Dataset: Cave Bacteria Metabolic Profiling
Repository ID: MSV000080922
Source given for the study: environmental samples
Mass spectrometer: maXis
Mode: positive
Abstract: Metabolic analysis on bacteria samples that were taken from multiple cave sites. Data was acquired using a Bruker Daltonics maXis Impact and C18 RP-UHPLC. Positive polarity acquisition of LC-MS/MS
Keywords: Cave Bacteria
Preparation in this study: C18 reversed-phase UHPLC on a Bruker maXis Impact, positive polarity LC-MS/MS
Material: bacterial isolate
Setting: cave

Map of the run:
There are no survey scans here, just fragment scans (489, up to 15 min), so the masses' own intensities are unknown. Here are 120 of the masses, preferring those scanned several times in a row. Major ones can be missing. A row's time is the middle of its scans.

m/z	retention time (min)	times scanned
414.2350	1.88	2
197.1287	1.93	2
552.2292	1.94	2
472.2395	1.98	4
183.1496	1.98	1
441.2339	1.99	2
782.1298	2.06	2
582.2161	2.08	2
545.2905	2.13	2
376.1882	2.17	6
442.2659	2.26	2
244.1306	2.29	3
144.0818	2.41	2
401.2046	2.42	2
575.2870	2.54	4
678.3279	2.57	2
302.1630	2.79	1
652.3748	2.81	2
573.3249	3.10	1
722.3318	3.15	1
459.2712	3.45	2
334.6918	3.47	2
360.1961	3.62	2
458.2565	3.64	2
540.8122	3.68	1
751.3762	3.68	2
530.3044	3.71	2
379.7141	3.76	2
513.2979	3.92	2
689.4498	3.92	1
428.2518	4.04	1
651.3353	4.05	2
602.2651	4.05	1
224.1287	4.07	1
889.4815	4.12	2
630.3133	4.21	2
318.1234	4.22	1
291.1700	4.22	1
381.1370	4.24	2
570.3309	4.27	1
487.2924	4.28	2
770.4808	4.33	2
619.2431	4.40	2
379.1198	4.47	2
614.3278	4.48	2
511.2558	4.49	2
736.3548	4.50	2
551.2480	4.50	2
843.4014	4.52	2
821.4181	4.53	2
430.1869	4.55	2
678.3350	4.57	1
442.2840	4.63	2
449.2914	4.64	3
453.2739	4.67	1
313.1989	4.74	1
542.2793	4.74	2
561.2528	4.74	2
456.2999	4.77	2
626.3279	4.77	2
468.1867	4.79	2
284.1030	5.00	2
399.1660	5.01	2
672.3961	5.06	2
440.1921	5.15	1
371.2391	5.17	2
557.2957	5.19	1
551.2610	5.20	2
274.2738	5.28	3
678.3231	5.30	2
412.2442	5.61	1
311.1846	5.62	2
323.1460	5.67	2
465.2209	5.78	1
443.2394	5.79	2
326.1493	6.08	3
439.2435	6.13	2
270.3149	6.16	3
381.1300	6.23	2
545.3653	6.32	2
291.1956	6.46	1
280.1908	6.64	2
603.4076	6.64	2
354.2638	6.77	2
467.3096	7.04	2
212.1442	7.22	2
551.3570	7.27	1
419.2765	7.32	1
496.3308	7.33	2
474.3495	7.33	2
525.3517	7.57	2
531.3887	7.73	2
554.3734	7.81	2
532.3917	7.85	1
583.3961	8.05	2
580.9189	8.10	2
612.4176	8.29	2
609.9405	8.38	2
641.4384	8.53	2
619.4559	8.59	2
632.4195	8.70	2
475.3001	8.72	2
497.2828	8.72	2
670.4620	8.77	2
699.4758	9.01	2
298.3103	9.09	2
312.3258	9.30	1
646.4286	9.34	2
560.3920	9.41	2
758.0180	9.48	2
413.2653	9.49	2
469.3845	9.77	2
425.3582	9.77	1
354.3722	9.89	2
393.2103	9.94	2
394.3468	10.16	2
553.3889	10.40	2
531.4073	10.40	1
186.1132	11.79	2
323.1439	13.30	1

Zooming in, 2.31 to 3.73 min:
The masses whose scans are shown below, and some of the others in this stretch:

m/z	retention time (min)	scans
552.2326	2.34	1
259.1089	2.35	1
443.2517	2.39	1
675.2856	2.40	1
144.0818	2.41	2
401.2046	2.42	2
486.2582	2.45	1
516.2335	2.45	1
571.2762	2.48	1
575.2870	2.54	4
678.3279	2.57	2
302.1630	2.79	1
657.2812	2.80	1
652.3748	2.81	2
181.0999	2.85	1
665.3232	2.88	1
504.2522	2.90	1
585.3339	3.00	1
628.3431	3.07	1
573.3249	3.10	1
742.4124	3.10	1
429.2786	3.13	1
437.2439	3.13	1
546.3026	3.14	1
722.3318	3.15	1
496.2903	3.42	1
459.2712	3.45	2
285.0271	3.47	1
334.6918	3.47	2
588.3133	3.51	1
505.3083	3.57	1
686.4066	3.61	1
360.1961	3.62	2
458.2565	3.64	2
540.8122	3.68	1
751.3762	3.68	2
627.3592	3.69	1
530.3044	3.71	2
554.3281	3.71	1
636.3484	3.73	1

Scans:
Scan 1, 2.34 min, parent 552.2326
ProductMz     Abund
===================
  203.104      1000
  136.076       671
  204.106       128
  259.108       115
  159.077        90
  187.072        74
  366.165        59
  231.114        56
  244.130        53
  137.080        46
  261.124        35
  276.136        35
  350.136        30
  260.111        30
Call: [M+H]+ of C24H33N5O10; a weak lead is CC(NC(=O)C(N)CC(=O)O)C(=O)NC(Cc1ccc(O)cc1)C(=O)N1CCCC1C(=O)NC(CO)C(=O)O or something close to it. Confidence 0.54.
Peak formulas, by exact mass:
136.076 = C8H10NO+
159.077 = C6H11N2O3+
187.072 = C7H11N2O4+
203.104 = C8H15N2O4+
231.114 = C13H15N2O2+
244.130 = C10H18N3O4+
259.108 = C14H15N2O3+

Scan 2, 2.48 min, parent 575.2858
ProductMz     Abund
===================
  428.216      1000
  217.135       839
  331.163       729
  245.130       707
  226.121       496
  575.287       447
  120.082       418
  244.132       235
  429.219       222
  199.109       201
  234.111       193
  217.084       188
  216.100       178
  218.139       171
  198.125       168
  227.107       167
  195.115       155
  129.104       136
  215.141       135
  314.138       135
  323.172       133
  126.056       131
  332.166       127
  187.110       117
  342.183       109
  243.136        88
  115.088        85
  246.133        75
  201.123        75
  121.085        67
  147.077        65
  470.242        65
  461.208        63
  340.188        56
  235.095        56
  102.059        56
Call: Likely NC(=O)CCC(NC(=O)C1CCCN1C(=O)C1CCCN1C(=O)C(N)Cc1ccccc1)C(=O)NC(CO)C(=O)O or a close isomer (C27H38N6O8, [M+H]+). Confidence 0.75. Class: Polypeptides.
Peak formulas, by exact mass:
115.088 = C5H11N2O+
120.082 = C8H10N+
126.056 = C6H8NO2+
129.104 = C6H13N2O+
147.077 = C5H11N2O3+
198.125 = C9H16N3O2+
199.109 = C9H15N2O3+
201.123 = C9H17N2O3+
217.135 = C13H17N2O+
227.107 = C15H15O2+
461.208 = C22H29N4O7+
470.242 = C24H32N5O5+
575.287 = C27H39N6O8+ precursor

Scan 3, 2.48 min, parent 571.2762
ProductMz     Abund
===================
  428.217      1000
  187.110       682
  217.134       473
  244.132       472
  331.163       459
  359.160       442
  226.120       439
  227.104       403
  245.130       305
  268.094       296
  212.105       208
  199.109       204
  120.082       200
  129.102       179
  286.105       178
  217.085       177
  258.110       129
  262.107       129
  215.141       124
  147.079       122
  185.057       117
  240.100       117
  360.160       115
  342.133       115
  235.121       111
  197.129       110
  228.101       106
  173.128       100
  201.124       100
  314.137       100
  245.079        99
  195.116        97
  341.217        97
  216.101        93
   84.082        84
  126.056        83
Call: Best ion formula, uncertain: C24H39N6O10+. A better scan would help confirm this. Confidence 0.70.
Peak formulas, by exact mass:
84.082 = C5H10N+
120.082 = C8H10N+
126.056 = C6H8NO2+
129.102 = C6H13N2O+
173.128 = C8H17N2O2+
195.116 = C15H15+
197.129 = C10H17N2O2+
199.109 = C9H15N2O3+
201.124 = C9H17N2O3+
215.141 = C10H19N2O3+
216.101 = C13H14NO2+
217.134 = C13H17N2O+
228.101 = C14H14NO2+
342.133 = C14H20N3O7+

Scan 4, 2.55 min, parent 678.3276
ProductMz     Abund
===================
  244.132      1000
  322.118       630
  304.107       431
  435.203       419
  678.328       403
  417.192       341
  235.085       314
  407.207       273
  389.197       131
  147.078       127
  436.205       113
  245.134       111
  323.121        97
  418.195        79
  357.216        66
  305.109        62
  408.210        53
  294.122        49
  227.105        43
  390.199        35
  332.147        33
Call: Best ion formula, uncertain: C29H44N9O10+. Confidence 0.61.
Peak formulas, by exact mass:
147.078 = C5H11N2O3+
678.328 = C29H44N9O10+ precursor

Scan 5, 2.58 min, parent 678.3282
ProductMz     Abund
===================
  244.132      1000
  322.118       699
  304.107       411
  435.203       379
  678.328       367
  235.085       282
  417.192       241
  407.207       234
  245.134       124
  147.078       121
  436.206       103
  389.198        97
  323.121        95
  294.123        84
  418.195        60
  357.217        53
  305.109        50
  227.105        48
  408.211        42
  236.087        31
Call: Best ion formula, uncertain: C29H44N9O10+. Confidence 0.61.
Peak formulas, by exact mass:
147.078 = C5H11N2O3+
678.328 = C29H44N9O10+ precursor

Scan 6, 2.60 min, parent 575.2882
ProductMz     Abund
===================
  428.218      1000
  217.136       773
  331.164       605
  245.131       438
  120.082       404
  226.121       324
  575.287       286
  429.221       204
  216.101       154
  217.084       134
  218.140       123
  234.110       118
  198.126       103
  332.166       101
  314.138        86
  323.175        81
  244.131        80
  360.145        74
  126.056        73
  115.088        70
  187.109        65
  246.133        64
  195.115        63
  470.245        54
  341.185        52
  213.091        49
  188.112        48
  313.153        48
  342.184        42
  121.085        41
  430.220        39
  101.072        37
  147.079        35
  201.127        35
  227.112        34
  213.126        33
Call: Likely NC(=O)CCC(NC(=O)C1CCCN1C(=O)C1CCCN1C(=O)C(N)Cc1ccccc1)C(=O)NC(CO)C(=O)O or a close isomer (C27H38N6O8, [M+H]+). Confidence 0.76. Class: Polypeptides.
Peak formulas, by exact mass:
115.088 = C5H11N2O+
120.082 = C8H10N+
126.056 = C6H8NO2+
187.109 = C8H15N2O3+
188.112 = C6H14N5O2+
213.091 = C14H13O2+
216.101 = C13H14NO2+
217.136 = C13H17N2O+
575.287 = C27H39N6O8+ precursor

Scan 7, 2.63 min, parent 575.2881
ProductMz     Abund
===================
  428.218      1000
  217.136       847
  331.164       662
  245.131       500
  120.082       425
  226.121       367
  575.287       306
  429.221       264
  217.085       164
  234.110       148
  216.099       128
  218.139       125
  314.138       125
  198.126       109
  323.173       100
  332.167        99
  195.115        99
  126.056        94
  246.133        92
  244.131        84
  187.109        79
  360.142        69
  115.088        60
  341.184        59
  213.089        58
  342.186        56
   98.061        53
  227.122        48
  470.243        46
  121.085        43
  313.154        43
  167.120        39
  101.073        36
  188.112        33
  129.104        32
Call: Likely NC(=O)CCC(NC(=O)C1CCCN1C(=O)C1CCCN1C(=O)C(N)Cc1ccccc1)C(=O)NC(CO)C(=O)O or a close isomer (C27H38N6O8, [M+H]+). Confidence 0.76. Class: Polypeptides.
Peak formulas, by exact mass:
98.061 = C5H8NO+
115.088 = C5H11N2O+
120.082 = C8H10N+
126.056 = C6H8NO2+
187.109 = C8H15N2O3+
470.243 = C24H32N5O5+
575.287 = C27H39N6O8+ precursor

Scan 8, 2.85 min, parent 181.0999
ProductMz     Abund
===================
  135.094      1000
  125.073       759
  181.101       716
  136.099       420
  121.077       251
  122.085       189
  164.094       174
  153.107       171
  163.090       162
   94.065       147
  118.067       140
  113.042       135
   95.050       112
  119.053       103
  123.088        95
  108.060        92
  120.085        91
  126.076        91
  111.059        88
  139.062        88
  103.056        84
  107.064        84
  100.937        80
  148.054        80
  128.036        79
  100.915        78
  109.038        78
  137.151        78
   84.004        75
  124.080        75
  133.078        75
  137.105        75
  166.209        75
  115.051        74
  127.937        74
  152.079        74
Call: Composition C6H17N2O2S+; not identified further. May be an in-source fragment.

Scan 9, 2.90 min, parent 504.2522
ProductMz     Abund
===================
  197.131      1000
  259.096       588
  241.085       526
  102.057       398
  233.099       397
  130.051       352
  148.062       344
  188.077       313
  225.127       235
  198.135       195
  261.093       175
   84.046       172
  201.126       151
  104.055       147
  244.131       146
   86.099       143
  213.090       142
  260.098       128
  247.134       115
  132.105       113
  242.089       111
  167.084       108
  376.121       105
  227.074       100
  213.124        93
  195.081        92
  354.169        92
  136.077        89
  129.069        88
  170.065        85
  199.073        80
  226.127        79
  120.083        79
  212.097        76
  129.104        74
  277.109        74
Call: Fragments with one fitting formula: 102.057 C4H8NO2+, 84.046 C4H6NO+.

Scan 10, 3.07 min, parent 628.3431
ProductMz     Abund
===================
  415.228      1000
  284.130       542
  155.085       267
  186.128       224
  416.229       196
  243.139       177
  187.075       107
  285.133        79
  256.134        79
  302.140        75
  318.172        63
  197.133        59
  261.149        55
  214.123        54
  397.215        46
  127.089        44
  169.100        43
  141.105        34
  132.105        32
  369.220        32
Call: Ranked ion formulas (unconfirmed): C35H51NO7P+, score 0.10.

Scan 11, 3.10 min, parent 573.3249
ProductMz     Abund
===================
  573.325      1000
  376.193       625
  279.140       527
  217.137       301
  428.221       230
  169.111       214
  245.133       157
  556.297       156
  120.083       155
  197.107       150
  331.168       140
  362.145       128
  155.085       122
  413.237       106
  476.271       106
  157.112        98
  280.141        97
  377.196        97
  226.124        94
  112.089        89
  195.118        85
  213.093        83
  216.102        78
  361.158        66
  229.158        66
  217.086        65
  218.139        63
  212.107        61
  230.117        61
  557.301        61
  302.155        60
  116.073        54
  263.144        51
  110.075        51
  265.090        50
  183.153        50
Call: Ranked ion formulas (unconfirmed): C36H46ClN2O2+, score 0.08. Losses from the precursor: NH3 to 556.297.

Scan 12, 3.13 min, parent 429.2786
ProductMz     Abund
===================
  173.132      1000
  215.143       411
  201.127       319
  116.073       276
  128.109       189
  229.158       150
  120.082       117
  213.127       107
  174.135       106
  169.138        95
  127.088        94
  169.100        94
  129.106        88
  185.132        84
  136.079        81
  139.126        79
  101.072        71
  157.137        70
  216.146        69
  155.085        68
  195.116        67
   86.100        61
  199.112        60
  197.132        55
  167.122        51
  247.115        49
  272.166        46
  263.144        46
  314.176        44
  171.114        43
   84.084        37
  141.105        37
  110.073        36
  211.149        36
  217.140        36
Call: Fragments with one fitting formula: 127.088 C6H11N2O+, 101.072 C4H9N2O+.

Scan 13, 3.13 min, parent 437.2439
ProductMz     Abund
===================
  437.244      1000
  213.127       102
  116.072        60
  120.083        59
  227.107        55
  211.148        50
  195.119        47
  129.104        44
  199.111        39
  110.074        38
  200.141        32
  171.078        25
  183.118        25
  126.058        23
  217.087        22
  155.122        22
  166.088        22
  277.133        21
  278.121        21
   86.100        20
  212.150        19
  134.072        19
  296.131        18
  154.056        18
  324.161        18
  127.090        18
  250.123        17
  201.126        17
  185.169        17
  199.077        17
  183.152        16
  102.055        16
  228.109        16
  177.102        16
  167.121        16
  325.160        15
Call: Fragments with one fitting formula: 116.072 C5H10NO2+, 102.055 C4H8NO2+.

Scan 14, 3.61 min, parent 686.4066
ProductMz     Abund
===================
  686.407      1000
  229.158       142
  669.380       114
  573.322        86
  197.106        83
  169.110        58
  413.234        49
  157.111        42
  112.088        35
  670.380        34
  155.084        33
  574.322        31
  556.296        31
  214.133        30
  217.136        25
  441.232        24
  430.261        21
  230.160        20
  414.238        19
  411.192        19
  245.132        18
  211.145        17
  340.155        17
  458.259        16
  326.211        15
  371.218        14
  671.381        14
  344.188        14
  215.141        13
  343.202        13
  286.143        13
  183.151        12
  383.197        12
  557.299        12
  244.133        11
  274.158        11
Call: [M+H]+ of C33H51N9O7; a weak lead is CCC(C)C(NC(=O)C1CCCN1C(=O)C(Cc1ccccc1)NC(=O)C1CCCN1C(=O)CNC(=O)C(N)CCCNC(=N)N)C(=O)O or something close to it. Confidence 0.62.
Peak formulas, by exact mass:
155.084 = C12H11+
183.151 = C10H19N2O+
211.145 = C11H19N2O2+
214.133 = C13H16N3+
217.136 = C13H17N2O+
229.158 = C16H21O+
573.322 = C32H41N6O4+
669.380 = C33H49N8O7+

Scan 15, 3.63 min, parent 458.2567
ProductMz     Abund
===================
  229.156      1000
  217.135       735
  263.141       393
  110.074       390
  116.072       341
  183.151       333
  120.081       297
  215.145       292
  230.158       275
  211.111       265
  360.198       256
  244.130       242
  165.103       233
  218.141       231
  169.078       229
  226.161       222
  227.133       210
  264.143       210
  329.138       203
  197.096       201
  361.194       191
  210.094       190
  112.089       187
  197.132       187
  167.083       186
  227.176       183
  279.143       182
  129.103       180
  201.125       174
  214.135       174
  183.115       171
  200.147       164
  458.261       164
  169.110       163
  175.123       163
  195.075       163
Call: Fragments with one fitting formula: 116.072 C5H10NO2+.

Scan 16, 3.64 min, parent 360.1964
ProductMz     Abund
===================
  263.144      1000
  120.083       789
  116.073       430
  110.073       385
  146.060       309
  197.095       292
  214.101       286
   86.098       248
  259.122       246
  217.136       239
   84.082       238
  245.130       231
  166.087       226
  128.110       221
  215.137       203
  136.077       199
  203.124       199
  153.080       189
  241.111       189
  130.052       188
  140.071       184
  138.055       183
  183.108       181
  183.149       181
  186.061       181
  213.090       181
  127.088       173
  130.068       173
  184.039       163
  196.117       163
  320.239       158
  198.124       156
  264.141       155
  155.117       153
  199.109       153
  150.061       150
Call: Best ion formula, uncertain: C24H26NO2+. May be an in-source fragment. Confidence 0.87.
Peak formulas, by exact mass:
84.082 = C5H10N+
86.098 = C5H12N+
120.083 = C8H10N+
136.077 = C8H10NO+
138.055 = C7H8NO2+
140.071 = C7H10NO2+
146.060 = C9H8NO+
166.087 = C9H12NO2+
184.039 = C11H6NO2+
197.095 = C14H13O+
213.090 = C14H13O2+
245.130 = C19H17+
263.144 = C19H19O+
264.141 = C18H18NO+

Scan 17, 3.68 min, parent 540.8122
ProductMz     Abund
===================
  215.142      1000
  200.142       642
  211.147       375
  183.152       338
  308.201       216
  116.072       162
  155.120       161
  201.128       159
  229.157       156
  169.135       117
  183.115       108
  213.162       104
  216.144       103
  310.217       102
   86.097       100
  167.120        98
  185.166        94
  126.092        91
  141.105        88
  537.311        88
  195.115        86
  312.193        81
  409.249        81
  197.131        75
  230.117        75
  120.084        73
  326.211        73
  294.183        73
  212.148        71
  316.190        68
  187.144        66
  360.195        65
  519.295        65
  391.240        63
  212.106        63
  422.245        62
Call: Fragments with one fitting formula: 169.135 C9H17N2O+, 167.120 C9H15N2O+, 155.120 C8H15N2O+, 116.072 C5H10NO2+, 86.097 C5H12N+.

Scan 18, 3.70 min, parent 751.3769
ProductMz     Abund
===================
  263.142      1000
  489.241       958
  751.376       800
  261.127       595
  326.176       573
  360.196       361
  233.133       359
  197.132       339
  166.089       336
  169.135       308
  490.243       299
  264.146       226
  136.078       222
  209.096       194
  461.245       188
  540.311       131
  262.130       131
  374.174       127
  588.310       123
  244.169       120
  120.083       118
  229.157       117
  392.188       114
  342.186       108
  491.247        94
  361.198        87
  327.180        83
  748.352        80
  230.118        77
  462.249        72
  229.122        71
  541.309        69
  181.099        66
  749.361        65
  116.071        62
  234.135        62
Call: Likely CC(C)C(NC(=O)C1CCCN1C(=O)C(N)Cc1ccc(O)cc1)C(=O)NC(CCC(=O)O)C(=O)N1CCCC1C(=O)NC(Cc1ccccc1)C(=O)O or a close isomer (C38H50N6O10, [M+H]+). Confidence 0.74.
Peak formulas, by exact mass:
116.071 = C5H10NO2+
136.078 = C8H10NO+
169.135 = C9H17N2O+
181.099 = C9H13N2O2+
197.132 = C15H17+
209.096 = C15H13O+
230.118 = C14H16NO2+
233.133 = C18H17+
261.127 = C19H17O+
326.176 = C20H24NO3+

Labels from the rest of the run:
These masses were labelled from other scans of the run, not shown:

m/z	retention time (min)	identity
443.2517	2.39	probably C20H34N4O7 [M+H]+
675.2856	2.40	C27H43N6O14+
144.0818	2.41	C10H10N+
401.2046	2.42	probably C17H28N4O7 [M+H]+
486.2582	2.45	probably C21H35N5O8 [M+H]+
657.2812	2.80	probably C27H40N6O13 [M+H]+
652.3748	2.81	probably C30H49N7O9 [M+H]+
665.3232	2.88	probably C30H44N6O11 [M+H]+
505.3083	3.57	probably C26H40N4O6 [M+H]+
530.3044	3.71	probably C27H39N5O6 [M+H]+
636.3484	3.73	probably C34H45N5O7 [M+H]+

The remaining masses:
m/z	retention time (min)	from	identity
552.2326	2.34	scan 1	tentatively CC(NC(=O)C(N)CC(=O)O)C(=O)NC(Cc1ccc(O)cc1)C(=O)N1CCCC1C(=O)NC(CO)C(=O)O or an isomer, C24H33N5O10 [M+H]+
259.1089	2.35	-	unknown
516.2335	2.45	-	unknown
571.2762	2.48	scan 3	tentatively C24H39N6O10+
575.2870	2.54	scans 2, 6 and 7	likely NC(=O)CCC(NC(=O)C1CCCN1C(=O)C1CCCN1C(=O)C(N)Cc1ccccc1)C(=O)NC(CO)C(=O)O or an isomer, C27H38N6O8 [M+H]+
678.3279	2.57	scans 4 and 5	tentatively C29H44N9O10+
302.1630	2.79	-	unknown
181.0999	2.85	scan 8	probably C6H17N2O2S+
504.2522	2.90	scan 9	unknown
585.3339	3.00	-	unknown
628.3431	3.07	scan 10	unknown
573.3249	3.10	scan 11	unknown
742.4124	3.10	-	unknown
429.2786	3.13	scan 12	unknown
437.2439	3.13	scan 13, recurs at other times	unknown (perhaps background, or a peak's tail)
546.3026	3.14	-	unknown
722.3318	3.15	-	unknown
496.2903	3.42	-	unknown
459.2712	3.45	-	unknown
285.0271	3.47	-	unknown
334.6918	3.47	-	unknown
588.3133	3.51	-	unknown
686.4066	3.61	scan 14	tentatively CCC(C)C(NC(=O)C1CCCN1C(=O)C(Cc1ccccc1)NC(=O)C1CCCN1C(=O)CNC(=O)C(N)CCCNC(=N)N)C(=O)O or an isomer, C33H51N9O7 [M+H]+
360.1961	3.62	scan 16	tentatively C24H26NO2+
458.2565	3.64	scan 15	unknown
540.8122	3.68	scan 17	unknown
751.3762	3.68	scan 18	likely CC(C)C(NC(=O)C1CCCN1C(=O)C(N)Cc1ccc(O)cc1)C(=O)NC(CCC(=O)O)C(=O)N1CCCC1C(=O)NC(Cc1ccccc1)C(=O)O or an isomer, C38H50N6O10 [M+H]+
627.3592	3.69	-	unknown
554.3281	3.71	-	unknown